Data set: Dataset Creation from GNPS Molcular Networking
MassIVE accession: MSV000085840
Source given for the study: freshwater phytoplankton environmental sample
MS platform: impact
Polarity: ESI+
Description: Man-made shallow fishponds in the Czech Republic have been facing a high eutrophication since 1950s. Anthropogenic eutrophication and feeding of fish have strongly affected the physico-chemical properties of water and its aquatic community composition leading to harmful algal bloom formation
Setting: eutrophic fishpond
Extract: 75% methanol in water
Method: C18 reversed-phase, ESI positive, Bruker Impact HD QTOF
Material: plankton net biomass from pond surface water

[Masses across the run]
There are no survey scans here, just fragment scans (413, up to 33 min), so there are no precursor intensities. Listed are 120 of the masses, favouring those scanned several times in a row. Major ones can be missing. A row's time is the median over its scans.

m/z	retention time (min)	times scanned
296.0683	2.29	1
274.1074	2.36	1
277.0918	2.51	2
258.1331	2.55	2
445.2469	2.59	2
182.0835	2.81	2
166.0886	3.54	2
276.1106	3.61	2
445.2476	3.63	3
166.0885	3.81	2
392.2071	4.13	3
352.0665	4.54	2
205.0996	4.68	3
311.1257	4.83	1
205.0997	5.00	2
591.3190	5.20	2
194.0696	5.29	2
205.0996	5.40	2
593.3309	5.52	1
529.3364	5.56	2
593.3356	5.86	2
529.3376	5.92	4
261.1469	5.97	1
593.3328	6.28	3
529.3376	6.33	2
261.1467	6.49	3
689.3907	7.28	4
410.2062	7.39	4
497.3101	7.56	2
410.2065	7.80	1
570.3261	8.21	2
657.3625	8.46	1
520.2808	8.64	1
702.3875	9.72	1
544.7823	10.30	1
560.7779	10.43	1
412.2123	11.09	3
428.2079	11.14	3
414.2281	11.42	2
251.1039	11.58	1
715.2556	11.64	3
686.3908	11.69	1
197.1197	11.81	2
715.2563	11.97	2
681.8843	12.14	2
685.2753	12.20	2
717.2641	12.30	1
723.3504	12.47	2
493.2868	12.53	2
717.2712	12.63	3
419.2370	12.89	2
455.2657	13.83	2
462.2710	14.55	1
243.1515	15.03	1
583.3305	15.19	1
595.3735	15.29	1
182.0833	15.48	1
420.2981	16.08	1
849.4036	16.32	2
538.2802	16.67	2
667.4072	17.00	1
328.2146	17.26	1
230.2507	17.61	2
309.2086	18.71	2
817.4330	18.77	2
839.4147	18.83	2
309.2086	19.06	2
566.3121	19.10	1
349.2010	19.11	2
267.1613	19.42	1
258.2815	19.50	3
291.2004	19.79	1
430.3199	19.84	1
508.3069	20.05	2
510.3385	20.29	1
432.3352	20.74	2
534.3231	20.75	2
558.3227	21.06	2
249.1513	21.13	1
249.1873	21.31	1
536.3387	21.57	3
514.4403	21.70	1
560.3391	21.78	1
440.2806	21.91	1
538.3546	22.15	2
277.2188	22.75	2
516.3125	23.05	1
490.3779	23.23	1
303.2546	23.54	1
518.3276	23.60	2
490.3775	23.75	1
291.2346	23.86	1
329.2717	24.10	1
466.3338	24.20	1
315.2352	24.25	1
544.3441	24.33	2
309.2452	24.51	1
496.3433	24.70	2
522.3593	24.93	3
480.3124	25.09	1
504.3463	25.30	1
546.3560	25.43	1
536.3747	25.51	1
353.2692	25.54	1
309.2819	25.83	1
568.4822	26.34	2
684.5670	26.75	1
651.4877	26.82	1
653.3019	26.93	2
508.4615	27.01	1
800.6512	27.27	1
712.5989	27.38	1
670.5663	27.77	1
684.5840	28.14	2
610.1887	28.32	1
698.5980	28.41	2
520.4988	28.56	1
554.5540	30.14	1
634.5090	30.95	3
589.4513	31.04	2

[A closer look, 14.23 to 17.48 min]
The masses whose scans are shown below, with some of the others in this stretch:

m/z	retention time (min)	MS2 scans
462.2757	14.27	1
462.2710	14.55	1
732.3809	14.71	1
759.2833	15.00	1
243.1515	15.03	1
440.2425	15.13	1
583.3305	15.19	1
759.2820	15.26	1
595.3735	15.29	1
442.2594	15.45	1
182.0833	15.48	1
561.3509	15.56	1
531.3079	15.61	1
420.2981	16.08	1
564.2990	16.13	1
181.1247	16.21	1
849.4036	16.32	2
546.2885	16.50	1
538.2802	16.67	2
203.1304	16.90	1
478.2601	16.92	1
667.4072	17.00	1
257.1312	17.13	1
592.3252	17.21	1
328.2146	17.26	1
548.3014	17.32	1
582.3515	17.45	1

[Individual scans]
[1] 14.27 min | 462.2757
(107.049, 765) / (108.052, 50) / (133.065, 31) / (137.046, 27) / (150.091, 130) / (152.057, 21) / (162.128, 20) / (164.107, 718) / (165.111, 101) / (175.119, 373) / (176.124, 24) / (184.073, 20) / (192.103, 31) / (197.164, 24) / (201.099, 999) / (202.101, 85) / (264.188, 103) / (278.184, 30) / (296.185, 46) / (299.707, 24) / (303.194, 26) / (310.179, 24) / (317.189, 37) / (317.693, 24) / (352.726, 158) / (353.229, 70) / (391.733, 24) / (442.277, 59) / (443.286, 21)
Low-mass fragments fit 164.107 C10H14NO+, 150.091 C9H12NO+, 107.049 C7H7O+. No confident formula. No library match.

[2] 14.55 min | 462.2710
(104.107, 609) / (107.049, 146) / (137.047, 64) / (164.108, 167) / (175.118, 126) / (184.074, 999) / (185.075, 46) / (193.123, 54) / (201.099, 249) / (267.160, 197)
Low-mass fragments fit 164.108 C10H14NO+, 104.107 C5H14NO+. Possible markers: 104.107 (choline). No confident formula. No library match.

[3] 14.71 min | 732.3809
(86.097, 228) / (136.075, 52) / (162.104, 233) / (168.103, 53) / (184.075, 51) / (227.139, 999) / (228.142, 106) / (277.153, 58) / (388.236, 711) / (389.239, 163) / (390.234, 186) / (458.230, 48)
Low-mass fragments fit 168.103 C9H14NO2+, 86.097 C5H12N+. No confident formula. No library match.

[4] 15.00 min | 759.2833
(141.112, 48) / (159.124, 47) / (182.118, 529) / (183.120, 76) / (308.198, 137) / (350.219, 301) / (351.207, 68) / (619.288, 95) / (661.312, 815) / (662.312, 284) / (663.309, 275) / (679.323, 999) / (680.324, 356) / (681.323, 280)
Ion C32H48ClN6O11S+, likely [M+H]+ of C32H47ClN6O11S; structure open. Class: Carboxylic acids and derivatives.
Peaks: 679.323: C32H48ClN6O8+ loss of SO3; 662.312: C32H46N4O11+•; 661.312: C32H46ClN6O7+ loss of H2O4S; 182.118: C10H16NO2+; 159.124: C6H15N4O+; 141.112: C6H13N4+

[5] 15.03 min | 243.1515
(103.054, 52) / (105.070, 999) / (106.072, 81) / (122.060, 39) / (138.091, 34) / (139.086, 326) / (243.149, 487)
Composition C15H19N2O+; not identified further.
Peaks: 243.149: C15H19N2O+ (precursor); 139.086: C7H11N2O+; 105.070: C8H9+; 103.054: C8H7+

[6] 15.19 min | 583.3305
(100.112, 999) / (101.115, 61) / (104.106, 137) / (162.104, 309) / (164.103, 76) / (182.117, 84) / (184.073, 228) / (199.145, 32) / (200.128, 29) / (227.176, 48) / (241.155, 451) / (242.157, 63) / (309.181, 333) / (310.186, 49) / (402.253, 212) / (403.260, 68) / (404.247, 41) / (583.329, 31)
Low-mass fragments fit 104.106 C5H14NO+, 100.112 C6H14N+. No confident formula. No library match.

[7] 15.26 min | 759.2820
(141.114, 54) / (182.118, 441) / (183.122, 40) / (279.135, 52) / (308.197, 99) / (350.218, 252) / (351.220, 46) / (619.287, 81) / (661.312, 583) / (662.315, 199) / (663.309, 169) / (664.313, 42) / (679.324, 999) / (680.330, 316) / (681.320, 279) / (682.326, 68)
Ion C32H48ClN6O11S+, likely [M+H]+ of C32H47ClN6O11S; structure open. Class: Carboxylic acids and derivatives.
Peaks: 679.324: C32H48ClN6O8+ loss of SO3; 661.312: C32H46ClN6O7+ loss of H2O4S; 182.118: C10H16NO2+

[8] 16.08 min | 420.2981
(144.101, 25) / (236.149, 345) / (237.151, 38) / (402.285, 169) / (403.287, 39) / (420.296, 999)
Formula only (level 4): C21H41NO7, [M+H]+.
Peaks: 420.296: C21H42NO7+ (precursor); 402.285: C21H40NO6+ loss of H2O; 236.149: C10H22NO5+; 144.101: C7H14NO2+

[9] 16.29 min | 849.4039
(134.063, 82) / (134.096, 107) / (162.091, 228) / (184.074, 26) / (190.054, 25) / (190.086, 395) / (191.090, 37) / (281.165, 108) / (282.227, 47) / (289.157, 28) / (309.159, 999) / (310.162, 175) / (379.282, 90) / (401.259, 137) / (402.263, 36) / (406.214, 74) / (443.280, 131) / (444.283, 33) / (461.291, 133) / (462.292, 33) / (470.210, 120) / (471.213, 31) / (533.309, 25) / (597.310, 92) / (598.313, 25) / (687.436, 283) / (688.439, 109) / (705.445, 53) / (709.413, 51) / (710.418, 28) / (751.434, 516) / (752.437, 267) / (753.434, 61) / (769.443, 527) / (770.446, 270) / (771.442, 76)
Mass differences fit SO3 to 769.443. Low-mass fragments fit 134.096 C9H12N+. No confident formula. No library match.

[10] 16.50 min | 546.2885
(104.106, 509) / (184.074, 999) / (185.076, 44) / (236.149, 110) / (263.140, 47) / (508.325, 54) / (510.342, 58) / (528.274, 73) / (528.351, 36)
A weak lead: LPC 18:5;O2, C26H44NO9P, [M+H]+.
Peaks: 528.274: C26H43NO8P+ loss of H2O; 263.140: C12H24O4P+; 236.149: C10H22NO5+; 184.074: C5H15NO4P+; 104.106: C5H14NO+

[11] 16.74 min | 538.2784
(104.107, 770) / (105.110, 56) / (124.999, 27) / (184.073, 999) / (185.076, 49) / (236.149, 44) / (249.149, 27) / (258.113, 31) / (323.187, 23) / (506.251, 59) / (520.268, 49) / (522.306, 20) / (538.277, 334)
Low-mass fragments fit 104.107 C5H14NO+. Possible markers: 104.107 (choline). Ranked ion formulas (unconfirmed): C26H40N3O9+ 0.12. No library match.

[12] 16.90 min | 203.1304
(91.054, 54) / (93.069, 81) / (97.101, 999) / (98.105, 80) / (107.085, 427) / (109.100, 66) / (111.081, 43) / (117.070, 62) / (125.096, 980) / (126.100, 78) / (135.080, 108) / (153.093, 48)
Ion C10H19O4+, likely [M+H]+ of C10H18O4; structure open.
Peaks: 135.080: C9H11O+; 125.096: C8H13O+ loss of C2H6O3; 117.070: C9H9+; 111.081: C7H11O+ loss of C3H8O3; 107.085: C8H11+; 97.101: C7H13+; 93.069: C7H9+; 91.054: C7H7+

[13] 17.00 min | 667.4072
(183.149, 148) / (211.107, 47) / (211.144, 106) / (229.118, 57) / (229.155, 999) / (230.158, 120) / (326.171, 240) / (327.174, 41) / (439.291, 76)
Ion C32H55N6O9+, likely [M+H]+ of C32H54N6O9; structure open.
Peaks: 326.171: C15H24N3O5+; 229.155: C11H21N2O3+; 229.118: C10H17N2O4+; 211.144: C11H19N2O2+; 211.107: C10H15N2O3+; 183.149: C10H19N2O+

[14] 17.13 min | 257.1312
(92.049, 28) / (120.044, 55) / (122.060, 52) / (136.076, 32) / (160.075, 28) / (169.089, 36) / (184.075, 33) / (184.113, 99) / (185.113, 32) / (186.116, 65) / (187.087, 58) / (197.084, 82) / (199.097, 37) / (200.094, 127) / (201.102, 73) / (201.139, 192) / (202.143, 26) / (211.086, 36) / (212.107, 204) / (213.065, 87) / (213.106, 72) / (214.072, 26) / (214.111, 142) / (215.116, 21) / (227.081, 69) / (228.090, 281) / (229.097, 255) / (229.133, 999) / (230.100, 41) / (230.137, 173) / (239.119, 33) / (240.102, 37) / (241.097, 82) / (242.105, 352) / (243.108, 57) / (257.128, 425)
Composition C15H17N2O2+; not identified further.
Peaks: 257.128: C15H17N2O2+ (precursor); 242.105: C14H14N2O2+•; 241.097: C14H13N2O2+ loss of CH4; 229.133: C14H17N2O+ loss of CO; 229.097: C13H13N2O2+ loss of C2H4; 228.090: C13H12N2O2+•; 227.081: C13H11N2O2+ loss of C2H6; 213.065: C12H9N2O2+ loss of C3H8; 212.107: C14H14NO+ loss of CH3NO; 201.139: C13H17N2+ loss of C2O2; 201.102: C12H13N2O+ loss of C3H4O; 200.094: C12H12N2O+•; 187.087: C11H11N2O+ loss of C4H6O; 184.113: C13H14N+ loss of C2H3NO2; 122.060: C7H8NO+; 120.044: C7H6NO+

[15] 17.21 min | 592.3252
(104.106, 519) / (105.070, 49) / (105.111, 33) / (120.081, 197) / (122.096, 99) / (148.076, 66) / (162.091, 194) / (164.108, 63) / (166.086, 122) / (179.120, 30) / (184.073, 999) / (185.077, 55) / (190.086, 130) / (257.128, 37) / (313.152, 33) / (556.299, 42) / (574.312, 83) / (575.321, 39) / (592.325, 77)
Low-mass fragments fit 164.108 C10H14NO+, 122.096 C8H12N+, 120.081 C8H10N+, 104.106 C5H14NO+. Possible markers: 120.081 (phenylalanine immonium), 104.106 (choline). No confident formula. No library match.

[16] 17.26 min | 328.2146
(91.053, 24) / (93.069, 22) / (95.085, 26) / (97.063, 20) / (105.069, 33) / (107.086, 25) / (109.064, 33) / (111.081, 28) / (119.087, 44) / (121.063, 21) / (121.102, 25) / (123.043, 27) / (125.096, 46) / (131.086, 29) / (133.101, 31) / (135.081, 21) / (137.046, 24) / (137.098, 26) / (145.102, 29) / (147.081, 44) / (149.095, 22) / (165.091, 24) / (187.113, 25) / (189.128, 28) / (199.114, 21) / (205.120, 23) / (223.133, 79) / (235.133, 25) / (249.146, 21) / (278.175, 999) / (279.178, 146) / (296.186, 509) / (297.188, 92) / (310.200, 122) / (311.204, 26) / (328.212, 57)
The ion is best explained as C17H30NO5+.
Peaks: 328.212: C17H30NO5+ (precursor); 310.200: C17H28NO4+ loss of H2O; 296.186: C16H26NO4+ loss of CH4O; 278.175: C16H24NO3+; 223.133: C13H19O3+; 147.081: C10H11O+; 125.096: C8H13O+

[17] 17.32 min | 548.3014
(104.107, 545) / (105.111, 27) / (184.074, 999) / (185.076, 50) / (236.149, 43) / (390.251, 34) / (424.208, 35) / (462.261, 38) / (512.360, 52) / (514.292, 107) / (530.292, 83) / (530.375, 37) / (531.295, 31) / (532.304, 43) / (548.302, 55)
Ranked ion formulas (unconfirmed): C26H47NO9P+ 0.77; C28H42N3O8+ 0.16. The first would be C26H46NO9P as [M+H]+. If C26H47NO9P+: fragments: 236.149 C10H22NO5+, 184.074 C5H15NO4P+, 104.107 C5H14NO+. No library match.

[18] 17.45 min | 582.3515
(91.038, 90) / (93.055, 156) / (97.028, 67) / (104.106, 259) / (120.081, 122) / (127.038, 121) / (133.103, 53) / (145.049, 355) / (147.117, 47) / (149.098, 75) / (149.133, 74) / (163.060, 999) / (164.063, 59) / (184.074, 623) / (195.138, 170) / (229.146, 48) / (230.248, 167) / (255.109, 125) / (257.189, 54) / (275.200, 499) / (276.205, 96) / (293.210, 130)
Low-mass fragments fit 149.133 C11H17+, 120.081 C8H10N+, 104.106 C5H14NO+, 93.055 C3H9O3+, 91.038 C3H7O3+. Possible markers: 104.106 (choline). No confident formula. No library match.

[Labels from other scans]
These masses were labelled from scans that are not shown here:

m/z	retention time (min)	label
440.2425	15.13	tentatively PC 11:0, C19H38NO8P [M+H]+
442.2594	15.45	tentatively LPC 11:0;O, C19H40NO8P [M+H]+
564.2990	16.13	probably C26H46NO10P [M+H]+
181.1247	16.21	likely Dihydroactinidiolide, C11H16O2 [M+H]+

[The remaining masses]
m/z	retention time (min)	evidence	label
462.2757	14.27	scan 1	unlabelled
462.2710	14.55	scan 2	unlabelled
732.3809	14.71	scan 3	unlabelled
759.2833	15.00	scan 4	probably C32H47ClN6O11S [M+H]+
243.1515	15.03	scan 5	C15H19N2O+
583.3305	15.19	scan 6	unlabelled
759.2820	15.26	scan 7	probably C32H47ClN6O11S [M+H]+
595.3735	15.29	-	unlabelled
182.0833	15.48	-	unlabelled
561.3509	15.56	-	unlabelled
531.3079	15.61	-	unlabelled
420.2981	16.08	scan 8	probably C21H41NO7 [M+H]+
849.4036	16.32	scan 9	unlabelled
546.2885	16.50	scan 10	tentatively LPC 18:5;O2, C26H44NO9P [M+H]+
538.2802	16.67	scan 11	unlabelled
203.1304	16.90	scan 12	probably C10H18O4 [M+H]+
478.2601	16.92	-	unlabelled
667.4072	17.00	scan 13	probably C32H54N6O9 [M+H]+
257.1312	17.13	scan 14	C15H17N2O2+
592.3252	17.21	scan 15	unlabelled
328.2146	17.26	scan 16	C17H30NO5+
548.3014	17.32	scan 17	unlabelled
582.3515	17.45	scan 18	unlabelled